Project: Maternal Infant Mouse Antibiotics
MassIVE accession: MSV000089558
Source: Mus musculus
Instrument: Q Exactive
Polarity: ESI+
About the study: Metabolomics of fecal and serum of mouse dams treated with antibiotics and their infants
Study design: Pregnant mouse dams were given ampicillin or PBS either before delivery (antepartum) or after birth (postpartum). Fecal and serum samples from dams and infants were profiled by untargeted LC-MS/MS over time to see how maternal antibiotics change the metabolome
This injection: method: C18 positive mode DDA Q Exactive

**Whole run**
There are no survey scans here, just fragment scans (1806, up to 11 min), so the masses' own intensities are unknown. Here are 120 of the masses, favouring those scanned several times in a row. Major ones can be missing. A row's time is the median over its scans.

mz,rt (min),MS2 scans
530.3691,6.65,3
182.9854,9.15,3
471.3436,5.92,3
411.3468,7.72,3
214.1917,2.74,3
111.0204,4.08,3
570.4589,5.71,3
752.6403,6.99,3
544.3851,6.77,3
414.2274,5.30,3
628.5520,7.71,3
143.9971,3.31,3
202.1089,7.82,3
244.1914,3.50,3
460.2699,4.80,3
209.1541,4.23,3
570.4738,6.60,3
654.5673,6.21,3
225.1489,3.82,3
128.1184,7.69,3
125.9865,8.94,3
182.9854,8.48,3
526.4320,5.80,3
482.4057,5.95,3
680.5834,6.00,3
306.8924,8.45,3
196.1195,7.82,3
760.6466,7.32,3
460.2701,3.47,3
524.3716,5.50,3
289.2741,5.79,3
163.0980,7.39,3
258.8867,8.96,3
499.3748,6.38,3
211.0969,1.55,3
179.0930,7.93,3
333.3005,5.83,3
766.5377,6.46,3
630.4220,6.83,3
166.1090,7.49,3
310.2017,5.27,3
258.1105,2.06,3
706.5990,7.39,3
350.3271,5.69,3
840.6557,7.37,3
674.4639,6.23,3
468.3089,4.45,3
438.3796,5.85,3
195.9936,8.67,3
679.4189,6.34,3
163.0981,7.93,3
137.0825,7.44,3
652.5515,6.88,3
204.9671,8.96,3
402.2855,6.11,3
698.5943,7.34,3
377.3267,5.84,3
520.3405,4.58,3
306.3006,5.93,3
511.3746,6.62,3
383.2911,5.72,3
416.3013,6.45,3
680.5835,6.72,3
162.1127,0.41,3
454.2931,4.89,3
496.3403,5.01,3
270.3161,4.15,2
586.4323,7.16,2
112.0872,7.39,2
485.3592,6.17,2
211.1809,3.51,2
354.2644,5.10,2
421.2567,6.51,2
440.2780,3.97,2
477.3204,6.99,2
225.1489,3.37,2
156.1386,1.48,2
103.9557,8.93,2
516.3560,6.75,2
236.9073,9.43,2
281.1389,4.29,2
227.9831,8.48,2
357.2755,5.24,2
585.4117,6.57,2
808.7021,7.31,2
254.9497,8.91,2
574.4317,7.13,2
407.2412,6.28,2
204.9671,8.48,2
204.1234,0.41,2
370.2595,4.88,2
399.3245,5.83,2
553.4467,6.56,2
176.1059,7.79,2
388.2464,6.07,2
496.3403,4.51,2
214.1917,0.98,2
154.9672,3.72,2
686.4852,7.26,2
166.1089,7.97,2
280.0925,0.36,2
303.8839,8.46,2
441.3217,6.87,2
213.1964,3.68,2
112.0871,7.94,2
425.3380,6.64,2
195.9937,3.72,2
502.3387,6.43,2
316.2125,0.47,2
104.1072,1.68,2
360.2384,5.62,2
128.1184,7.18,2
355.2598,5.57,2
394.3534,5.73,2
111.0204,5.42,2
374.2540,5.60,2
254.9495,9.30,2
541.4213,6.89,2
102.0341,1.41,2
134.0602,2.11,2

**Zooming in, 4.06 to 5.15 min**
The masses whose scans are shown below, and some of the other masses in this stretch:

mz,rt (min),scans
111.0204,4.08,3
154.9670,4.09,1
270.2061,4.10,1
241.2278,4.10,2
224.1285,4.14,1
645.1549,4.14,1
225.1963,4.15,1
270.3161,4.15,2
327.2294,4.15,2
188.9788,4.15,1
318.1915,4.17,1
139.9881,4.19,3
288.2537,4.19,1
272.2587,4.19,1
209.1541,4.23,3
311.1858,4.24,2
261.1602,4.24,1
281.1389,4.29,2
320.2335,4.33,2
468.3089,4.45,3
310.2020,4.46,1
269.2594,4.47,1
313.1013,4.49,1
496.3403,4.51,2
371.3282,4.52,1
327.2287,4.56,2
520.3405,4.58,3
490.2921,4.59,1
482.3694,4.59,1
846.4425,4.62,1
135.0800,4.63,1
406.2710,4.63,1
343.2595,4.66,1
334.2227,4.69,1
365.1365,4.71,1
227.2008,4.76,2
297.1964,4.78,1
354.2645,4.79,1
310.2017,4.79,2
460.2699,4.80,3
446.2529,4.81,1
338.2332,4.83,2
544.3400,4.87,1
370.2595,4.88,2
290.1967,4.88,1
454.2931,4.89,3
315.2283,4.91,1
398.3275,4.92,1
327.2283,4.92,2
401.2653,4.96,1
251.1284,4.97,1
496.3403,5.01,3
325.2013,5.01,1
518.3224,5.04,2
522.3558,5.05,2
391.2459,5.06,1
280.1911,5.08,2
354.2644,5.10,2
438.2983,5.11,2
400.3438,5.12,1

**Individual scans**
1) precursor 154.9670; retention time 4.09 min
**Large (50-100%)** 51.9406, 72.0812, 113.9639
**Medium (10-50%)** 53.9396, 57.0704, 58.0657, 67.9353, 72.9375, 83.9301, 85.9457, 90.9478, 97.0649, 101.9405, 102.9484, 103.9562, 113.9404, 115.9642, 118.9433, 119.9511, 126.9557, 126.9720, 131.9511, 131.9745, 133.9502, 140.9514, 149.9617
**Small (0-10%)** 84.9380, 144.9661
Reads as inorganic or metal-containing ion.

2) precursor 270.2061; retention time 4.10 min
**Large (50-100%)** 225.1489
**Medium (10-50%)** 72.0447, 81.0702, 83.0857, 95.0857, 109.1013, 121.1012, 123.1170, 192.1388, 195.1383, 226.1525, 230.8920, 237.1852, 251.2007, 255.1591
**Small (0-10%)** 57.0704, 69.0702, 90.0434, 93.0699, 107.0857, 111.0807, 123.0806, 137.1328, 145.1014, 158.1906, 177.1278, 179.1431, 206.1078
Tentative composition C15H28NO3+. This scan alone may not settle the call.
Assigned peaks: 57.0704 = C4H9+; 69.0702 = C5H9+; 81.0702 = C6H9+; 83.0857 = C6H11+; 93.0699 = C7H9+; 95.0857 = C7H11+; 107.0857 = C8H11+; 109.1013 = C8H13+; 111.0807 = C7H11O+; 121.1012 = C9H13+; 123.0806 = C8H11O+; 123.1170 = C9H15+; 137.1328 = C10H17+; 145.1014 = C11H13+; 158.1906 = C10H24N+; 177.1278 = C12H17O+; 179.1431 = C12H19O+ (C3H9NO2 lost); 192.1388 = C12H18NO+; 195.1383 = C12H19O2+ (C3H9NO lost); 225.1489 = C13H21O3+ (C2H7N lost)

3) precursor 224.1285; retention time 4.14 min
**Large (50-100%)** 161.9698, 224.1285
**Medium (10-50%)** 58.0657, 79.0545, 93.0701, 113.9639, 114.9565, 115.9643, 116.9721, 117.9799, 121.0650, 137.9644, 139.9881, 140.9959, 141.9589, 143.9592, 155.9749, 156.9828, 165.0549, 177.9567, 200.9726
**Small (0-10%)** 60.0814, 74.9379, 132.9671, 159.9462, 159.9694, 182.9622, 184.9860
Tentative composition C12H18NO3+. This scan alone may not settle the call. Much of the strong signal is not assigned to this ion.

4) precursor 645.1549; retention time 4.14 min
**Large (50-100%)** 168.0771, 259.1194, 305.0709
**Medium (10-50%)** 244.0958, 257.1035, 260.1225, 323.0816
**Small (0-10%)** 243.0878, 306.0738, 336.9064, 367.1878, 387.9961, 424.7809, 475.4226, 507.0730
Tentative composition C26H29N8O8S2+.
Assigned peaks: 168.0771 = C7H10N3O2+; 387.9961 = C17H10NO6S2+; 507.0730 = C22H15N6O7S+

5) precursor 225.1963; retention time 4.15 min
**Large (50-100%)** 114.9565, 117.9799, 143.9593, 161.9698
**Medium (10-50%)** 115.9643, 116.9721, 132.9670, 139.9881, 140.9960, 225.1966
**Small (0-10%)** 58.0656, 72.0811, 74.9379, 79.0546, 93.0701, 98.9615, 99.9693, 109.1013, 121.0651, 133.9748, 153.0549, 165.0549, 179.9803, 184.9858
The ion is C13H25N2O+. This scan alone may not settle the call. Much of the strong signal is not assigned to this ion.

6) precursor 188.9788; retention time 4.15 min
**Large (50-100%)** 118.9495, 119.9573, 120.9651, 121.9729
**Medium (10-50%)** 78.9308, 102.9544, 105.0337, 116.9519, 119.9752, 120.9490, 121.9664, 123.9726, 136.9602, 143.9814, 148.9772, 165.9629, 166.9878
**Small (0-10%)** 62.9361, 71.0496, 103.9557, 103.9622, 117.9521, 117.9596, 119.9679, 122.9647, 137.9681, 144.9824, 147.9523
Reads as inorganic or metal-containing ion.

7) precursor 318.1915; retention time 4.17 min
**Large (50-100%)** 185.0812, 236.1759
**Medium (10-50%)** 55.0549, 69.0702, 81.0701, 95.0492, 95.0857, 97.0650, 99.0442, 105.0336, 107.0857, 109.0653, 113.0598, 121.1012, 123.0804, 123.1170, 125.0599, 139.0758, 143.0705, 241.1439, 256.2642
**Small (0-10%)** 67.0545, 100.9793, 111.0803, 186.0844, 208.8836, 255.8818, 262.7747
C15H28NO6+; most likely C15H24O6 as [M+NH4]+. No structure assigned. This scan alone may not settle the call.
Assigned peaks: 55.0549 = C4H7+; 67.0545 = C5H7+; 69.0702 = C5H9+; 81.0701 = C6H9+; 95.0492 = C6H7O+; 95.0857 = C7H11+; 97.0650 = C6H9O+; 99.0442 = C5H7O2+; 105.0336 = C7H5O+; 107.0857 = C8H11+; 109.0653 = C7H9O+; 111.0803 = C7H11O+; 113.0598 = C6H9O2+; 121.1012 = C9H13+; 123.0804 = C8H11O+; 123.1170 = C9H15+; 125.0599 = C7H9O2+; 139.0758 = C8H11O2+; 143.0705 = C7H11O3+; 185.0812 = C9H13O4+; 241.1439 = C13H21O4+ (C2H7NO2 lost)

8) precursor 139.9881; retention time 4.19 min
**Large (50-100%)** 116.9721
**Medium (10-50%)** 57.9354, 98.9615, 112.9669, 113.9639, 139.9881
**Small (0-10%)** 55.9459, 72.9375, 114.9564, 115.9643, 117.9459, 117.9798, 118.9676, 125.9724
Reads as inorganic or metal-containing ion.

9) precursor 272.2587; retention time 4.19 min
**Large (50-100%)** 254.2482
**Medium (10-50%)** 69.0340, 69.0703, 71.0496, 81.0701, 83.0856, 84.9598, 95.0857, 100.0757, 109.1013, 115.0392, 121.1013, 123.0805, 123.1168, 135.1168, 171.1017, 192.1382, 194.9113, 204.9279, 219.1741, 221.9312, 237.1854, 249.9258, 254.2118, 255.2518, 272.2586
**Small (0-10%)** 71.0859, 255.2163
The ion is C16H34NO2+.
Assigned peaks: 69.0340 = C4H5O+; 69.0703 = C5H9+; 71.0496 = C4H7O+; 71.0859 = C5H11+; 81.0701 = C6H9+; 83.0856 = C6H11+; 95.0857 = C7H11+; 100.0757 = C5H10NO+; 109.1013 = C8H13+; 121.1013 = C9H13+; 123.0805 = C8H11O+; 123.1168 = C9H15+; 135.1168 = C10H15+; 254.2482 = C16H32NO+ (H2O lost); 272.2586 = C16H34NO2+ (precursor)

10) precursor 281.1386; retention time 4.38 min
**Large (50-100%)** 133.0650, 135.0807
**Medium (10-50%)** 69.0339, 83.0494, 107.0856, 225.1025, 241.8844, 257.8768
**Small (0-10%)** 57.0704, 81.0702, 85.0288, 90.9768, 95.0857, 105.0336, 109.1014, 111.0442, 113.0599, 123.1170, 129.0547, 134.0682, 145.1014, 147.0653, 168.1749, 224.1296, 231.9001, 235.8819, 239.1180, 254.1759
The ion is C15H21O5+.
Assigned peaks: 57.0704 = C4H9+; 69.0339 = C4H5O+; 81.0702 = C6H9+; 83.0494 = C5H7O+; 85.0288 = C4H5O2+; 95.0857 = C7H11+; 105.0336 = C7H5O+; 107.0856 = C8H11+; 109.1014 = C8H13+; 111.0442 = C6H7O2+; 113.0599 = C6H9O2+; 123.1170 = C9H15+; 129.0547 = C6H9O3+; 133.0650 = C9H9O+; 135.0807 = C9H11O+; 145.1014 = C11H13+; 147.0653 = C6H11O4+

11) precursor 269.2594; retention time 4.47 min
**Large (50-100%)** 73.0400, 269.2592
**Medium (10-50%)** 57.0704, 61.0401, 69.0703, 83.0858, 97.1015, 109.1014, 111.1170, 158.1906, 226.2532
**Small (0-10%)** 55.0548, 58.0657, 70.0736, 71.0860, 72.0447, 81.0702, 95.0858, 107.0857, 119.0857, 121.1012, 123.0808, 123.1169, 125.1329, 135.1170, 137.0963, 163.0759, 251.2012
The ion is C16H33N2O+.
Assigned peaks: 55.0548 = C4H7+; 57.0704 = C4H9+; 58.0657 = C3H8N+; 69.0703 = C5H9+; 71.0860 = C5H11+; 72.0447 = C3H6NO+; 73.0400 = C2H5N2O+; 81.0702 = C6H9+; 83.0858 = C6H11+; 95.0858 = C7H11+; 97.1015 = C7H13+; 107.0857 = C8H11+; 109.1014 = C8H13+; 111.1170 = C8H15+; 119.0857 = C9H11+; 121.1012 = C9H13+; 123.0808 = C8H11O+; 123.1169 = C9H15+; 125.1329 = C9H17+; 135.1170 = C10H15+; 137.0963 = C9H13O+; 158.1906 = C10H24N+; 226.2532 = C15H32N+ (HNCO lost); 269.2592 = C16H33N2O+ (precursor)

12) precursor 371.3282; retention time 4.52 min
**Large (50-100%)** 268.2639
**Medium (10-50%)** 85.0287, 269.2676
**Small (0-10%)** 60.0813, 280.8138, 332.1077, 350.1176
The ion is C21H43N2O3+. Class: Carboxylic acids and derivatives.
Assigned peaks: 60.0813 = C3H10N+; 85.0287 = C4H5O2+; 268.2639 = C17H34NO+

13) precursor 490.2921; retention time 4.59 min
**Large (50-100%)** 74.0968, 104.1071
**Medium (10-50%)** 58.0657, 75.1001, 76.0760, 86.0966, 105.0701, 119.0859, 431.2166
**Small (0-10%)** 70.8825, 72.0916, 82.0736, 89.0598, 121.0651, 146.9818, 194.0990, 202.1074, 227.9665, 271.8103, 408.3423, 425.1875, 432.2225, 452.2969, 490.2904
Tentatively the lipid LPC 14:0 (C22H46NO7P, [M+Na]+).
Assigned peaks: 58.0657 = C3H8N+; 74.0968 = C4H12N+; 76.0760 = C3H10NO+; 86.0966 = C5H12N+; 89.0598 = C4H9O2+; 104.1071 = C5H14NO+; 105.0701 = C8H9+; 119.0859 = C9H11+; 121.0651 = C8H9O+; 146.9818 = C2H5NaO4P+; 202.1074 = C9H16NO4+; 431.2166 = C19H37NaO7P+ (C3H9N lost); 490.2904 = C22H46NNaO7P+ (precursor)

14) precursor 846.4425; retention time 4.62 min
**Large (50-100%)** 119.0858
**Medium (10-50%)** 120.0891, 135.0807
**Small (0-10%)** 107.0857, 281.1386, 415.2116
Small ions: 135.0807 C9H11O+, 119.0858 C9H11+. No confident formula. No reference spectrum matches.

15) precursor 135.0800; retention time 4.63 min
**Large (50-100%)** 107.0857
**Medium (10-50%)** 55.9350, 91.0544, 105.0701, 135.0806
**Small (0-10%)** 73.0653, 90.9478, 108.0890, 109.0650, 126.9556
C9H11O+; most likely C9H10O as [M+H]+. No structure assigned. Class: Benzene and substituted derivatives.
Structure candidates for C9H10O [M+H]+, most likely first: 3,4-Dimethylbenzaldehyde, Cc1ccc(C=O)cc1C: 15%; 2,4-Dimethylbenzaldehyde, Cc1ccc(C=O)c(C)c1: 7%; 3,5-Dimethylbenzaldehyde, Cc1cc(C)cc(C=O)c1: 4%; something else: 74%
Assigned peaks: 91.0544 = C7H7+ (C2H4O lost); 105.0701 = C8H9+ (CH2O lost); 107.0857 = C8H11+ (CO lost); 109.0650 = C7H9O+ (C2H2 lost); 135.0806 = C9H11O+ (precursor)

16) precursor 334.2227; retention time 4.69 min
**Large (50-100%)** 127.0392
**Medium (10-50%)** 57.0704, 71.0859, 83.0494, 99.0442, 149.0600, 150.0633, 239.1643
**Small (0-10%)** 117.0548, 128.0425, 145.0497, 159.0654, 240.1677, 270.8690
C16H32NO6+; most likely C16H28O6 as [M+NH4]+. No structure assigned.
Assigned peaks: 57.0704 = C4H9+; 71.0859 = C5H11+; 83.0494 = C5H7O+; 99.0442 = C5H7O2+; 117.0548 = C5H9O3+; 127.0392 = C6H7O3+; 145.0497 = C6H9O4+; 149.0600 = C9H9O2+; 159.0654 = C7H11O4+; 239.1643 = C14H23O3+

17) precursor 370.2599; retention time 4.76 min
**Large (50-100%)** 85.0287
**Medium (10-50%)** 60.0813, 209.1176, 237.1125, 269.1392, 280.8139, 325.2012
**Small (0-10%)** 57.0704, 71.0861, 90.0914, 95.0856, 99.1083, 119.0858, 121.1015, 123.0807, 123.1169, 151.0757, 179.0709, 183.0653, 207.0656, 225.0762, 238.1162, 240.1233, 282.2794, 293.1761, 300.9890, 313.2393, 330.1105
CAR 13:2;O, C20H35NO5, [M+H]+; acylcarnitine by its class-specific fragments. Only the carbons, unsaturation and extra oxygens of the chain are known.
Assigned peaks: 57.0704 = C4H9+; 60.0813 = C3H10N+; 71.0861 = C5H11+; 85.0287 = C4H5O2+; 90.0914 = C4H12NO+; 95.0856 = C7H11+; 119.0858 = C9H11+; 121.1015 = C9H13+; 123.0807 = C8H11O+; 123.1169 = C9H15+; 151.0757 = C9H11O2+; 179.0709 = C10H11O3+; 183.0653 = C9H11O4+; 209.1176 = C12H17O3+; 240.1233 = C12H18NO4+; 269.1392 = C14H21O5+; 282.2794 = C18H36NO+ (C2O4 lost); 293.1761 = C17H25O4+; 325.2012 = C18H29O5+ (C2H7N lost)

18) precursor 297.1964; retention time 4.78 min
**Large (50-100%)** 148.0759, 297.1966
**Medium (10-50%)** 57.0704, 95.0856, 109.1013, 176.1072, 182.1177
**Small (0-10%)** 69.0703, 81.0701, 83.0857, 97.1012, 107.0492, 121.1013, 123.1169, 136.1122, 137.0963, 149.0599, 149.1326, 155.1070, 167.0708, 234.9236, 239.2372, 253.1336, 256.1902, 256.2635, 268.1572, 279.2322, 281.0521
C19H25N2O+; most likely C19H24N2O as [M+H]+. No structure assigned. Class: Benzene and substituted derivatives.
Structure candidates for C19H24N2O [M+H]+, most likely first: [4-(diethylamino)phenyl]-[4-(ethylamino)phenyl]methanone, CCNc1ccc(C(=O)c2ccc(N(CC)CC)cc2)cc1: 35%; [4-(diethylamino)phenyl]-[4-(dimethylamino)phenyl]methanone, CCN(CC)c1ccc(C(=O)c2ccc(N(C)C)cc2)cc1: 4%; something else: 61%
Assigned peaks: 57.0704 = C4H9+; 69.0703 = C5H9+; 81.0701 = C6H9+; 83.0857 = C6H11+; 95.0856 = C7H11+; 97.1012 = C7H13+; 107.0492 = C7H7O+; 109.1013 = C8H13+; 121.1013 = C9H13+; 123.1169 = C9H15+; 136.1122 = C9H14N+; 137.0963 = C9H13O+; 148.0759 = C9H10NO+; 149.1326 = C11H17+; 176.1072 = C11H14NO+; 253.1336 = C16H17N2O+ (C3H8 lost); 268.1572 = C17H20N2O+•; 297.1966 = C19H25N2O+ (precursor)

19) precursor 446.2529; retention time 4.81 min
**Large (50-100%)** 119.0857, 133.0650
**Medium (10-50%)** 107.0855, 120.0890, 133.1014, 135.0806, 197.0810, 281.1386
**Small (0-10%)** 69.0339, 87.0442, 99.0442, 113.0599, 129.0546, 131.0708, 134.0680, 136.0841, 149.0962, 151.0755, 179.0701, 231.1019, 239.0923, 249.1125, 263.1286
C25H36NO6+; most likely C25H32O6 as [M+NH4]+. No structure assigned.
Structure candidates for C25H32O6 [M+NH4]+, most likely first: Cc1ccc(C2OC3COC(c4ccc(C(C)C)cc4)OC3C(C(O)CO)O2)cc1C: 18%; Cc1ccc(C2OCC3OC(c4ccc(C(C)C)cc4)OC(C(O)CO)C3O2)cc1C: 10%; Cc1ccc(C2OC(C(O)CO)C3OC(c4ccc(C)c(C)c4)OC(C)C3O2)cc1C: 5%; something else: 67%
Assigned peaks: 69.0339 = C4H5O+; 87.0442 = C4H7O2+; 99.0442 = C5H7O2+; 107.0855 = C8H11+; 113.0599 = C6H9O2+; 119.0857 = C9H11+; 129.0546 = C6H9O3+; 131.0708 = C6H11O3+; 133.0650 = C9H9O+; 133.1014 = C10H13+; 135.0806 = C9H11O+; 149.0962 = C10H13O+; 151.0755 = C9H11O2+; 179.0701 = C10H11O3+; 197.0810 = C10H13O4+; 231.1019 = C14H15O3+; 239.0923 = C12H15O5+; 249.1125 = C14H17O4+; 263.1286 = C15H19O4+; 281.1386 = C15H21O5+

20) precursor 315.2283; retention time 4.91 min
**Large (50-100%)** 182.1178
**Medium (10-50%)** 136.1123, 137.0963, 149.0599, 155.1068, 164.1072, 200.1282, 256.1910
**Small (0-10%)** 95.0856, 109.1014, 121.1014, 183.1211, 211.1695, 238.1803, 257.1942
The ion is C16H31N2O4+.
Assigned peaks: 95.0856 = C7H11+; 109.1014 = C8H13+; 121.1014 = C9H13+; 136.1123 = C9H14N+; 137.0963 = C9H13O+; 149.0599 = C9H9O2+; 155.1068 = C9H15O2+; 164.1072 = C10H14NO+; 182.1178 = C10H16NO2+; 200.1282 = C10H18NO3+; 211.1695 = C13H23O2+; 238.1803 = C14H24NO2+ (C2H7NO2 lost); 256.1910 = C14H26NO3+ (C2H5NO lost)

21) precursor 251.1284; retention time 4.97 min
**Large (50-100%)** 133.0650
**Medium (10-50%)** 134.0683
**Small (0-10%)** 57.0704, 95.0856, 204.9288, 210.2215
C14H19O4+; most likely C14H18O4 as [M+H]+. No structure assigned.
Assigned peaks: 57.0704 = C4H9+; 95.0856 = C7H11+; 133.0650 = C9H9O+

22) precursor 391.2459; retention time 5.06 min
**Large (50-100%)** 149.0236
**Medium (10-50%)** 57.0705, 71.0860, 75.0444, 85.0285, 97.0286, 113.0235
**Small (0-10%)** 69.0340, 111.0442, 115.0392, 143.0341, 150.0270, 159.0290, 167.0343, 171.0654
C21H36NaO5+; most likely C21H36O5 as [M+Na]+. No structure assigned. This scan alone may not settle the call.
Assigned peaks: 57.0705 = C4H9+; 69.0340 = C4H5O+; 71.0860 = C5H11+; 75.0444 = C3H7O2+; 85.0285 = C4H5O2+; 97.0286 = C5H5O2+; 111.0442 = C6H7O2+; 113.0235 = C5H5O3+; 115.0392 = C5H7O3+; 143.0341 = C6H7O4+; 149.0236 = C8H5O3+; 159.0290 = C6H7O5+; 167.0343 = C8H7O4+; 171.0654 = C8H11O4+

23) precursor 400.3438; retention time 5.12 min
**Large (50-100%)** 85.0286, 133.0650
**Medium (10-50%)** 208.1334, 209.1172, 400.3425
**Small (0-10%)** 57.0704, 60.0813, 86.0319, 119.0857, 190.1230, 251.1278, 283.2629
Lipid: CAR 16:0 (C23H45NO4, [M+H]+).
Assigned peaks: 57.0704 = C4H9+; 60.0813 = C3H10N+; 85.0286 = C4H5O2+; 119.0857 = C9H11+; 133.0650 = C9H9O+; 190.1230 = C12H16NO+; 208.1334 = C12H18NO2+; 209.1172 = C12H17O3+; 283.2629 = C18H35O2+; 400.3425 = C23H46NO4+ (precursor)

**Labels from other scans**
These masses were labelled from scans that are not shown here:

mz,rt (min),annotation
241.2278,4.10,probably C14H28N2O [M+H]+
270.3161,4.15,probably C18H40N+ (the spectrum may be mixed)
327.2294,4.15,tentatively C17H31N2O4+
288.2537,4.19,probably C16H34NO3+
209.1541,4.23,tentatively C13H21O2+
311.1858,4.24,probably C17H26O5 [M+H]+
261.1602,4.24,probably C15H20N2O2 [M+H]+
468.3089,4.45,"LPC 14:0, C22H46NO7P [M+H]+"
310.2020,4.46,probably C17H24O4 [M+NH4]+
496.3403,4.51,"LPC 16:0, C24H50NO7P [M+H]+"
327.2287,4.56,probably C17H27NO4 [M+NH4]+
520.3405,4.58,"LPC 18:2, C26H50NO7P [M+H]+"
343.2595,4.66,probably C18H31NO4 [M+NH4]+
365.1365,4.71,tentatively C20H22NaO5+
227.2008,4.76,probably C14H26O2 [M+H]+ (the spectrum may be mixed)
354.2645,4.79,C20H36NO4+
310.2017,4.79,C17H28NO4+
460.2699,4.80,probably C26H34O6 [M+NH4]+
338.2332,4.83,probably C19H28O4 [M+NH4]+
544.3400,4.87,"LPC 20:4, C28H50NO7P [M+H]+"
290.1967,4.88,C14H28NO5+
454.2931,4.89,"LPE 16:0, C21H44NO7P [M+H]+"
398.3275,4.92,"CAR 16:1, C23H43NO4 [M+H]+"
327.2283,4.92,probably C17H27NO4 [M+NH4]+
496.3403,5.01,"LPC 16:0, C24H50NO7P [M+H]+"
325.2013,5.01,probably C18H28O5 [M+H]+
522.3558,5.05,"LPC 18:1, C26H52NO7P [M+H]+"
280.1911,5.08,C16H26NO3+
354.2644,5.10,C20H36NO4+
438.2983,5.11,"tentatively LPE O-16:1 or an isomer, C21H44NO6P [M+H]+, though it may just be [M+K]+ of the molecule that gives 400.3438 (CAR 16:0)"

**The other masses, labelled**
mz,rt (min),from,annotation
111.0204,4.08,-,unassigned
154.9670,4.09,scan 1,probably an inorganic or metal-containing ion
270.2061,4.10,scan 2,tentatively C15H28NO3+
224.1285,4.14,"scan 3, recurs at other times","tentatively C12H18NO3+ (the spectrum may be mixed) (perhaps background, or a peak's tail)"
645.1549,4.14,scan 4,tentatively C26H29N8O8S2+
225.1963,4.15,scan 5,probably C13H25N2O+ (the spectrum may be mixed)
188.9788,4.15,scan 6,probably an inorganic or metal-containing ion
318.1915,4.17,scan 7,probably C15H24O6 [M+NH4]+
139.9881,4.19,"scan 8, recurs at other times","probably an inorganic or metal-containing ion (perhaps background, or a peak's tail)"
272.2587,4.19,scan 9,C16H34NO2+
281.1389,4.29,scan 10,C15H21O5+
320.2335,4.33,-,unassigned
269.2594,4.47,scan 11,C16H33N2O+
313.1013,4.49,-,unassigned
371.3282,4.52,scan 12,C21H43N2O3+
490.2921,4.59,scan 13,"tentatively LPC 14:0, C22H46NO7P [M+Na]+"
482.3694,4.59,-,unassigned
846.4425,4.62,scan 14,unassigned
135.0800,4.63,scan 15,probably C9H10O [M+H]+
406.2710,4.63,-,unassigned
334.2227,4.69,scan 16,probably C16H28O6 [M+NH4]+
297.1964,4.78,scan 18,probably C19H24N2O [M+H]+
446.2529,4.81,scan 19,probably C25H32O6 [M+NH4]+
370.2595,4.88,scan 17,"CAR 13:2;O, C20H35NO5 [M+H]+"
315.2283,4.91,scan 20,C16H31N2O4+
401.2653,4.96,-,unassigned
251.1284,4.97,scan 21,probably C14H18O4 [M+H]+
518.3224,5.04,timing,probably [M+Na]+ of the molecule that gives 496.3403 (LPC 16:0)
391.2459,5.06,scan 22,probably C21H36O5 [M+Na]+
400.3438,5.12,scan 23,"CAR 16:0, C23H45NO4 [M+H]+"

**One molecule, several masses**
- At 5.01 min, 2 masses probably come from one molecule, LPC 16:0 (C24H50NO7P): 496.3403 [M+H]+ and 518.3224 [M+Na]+.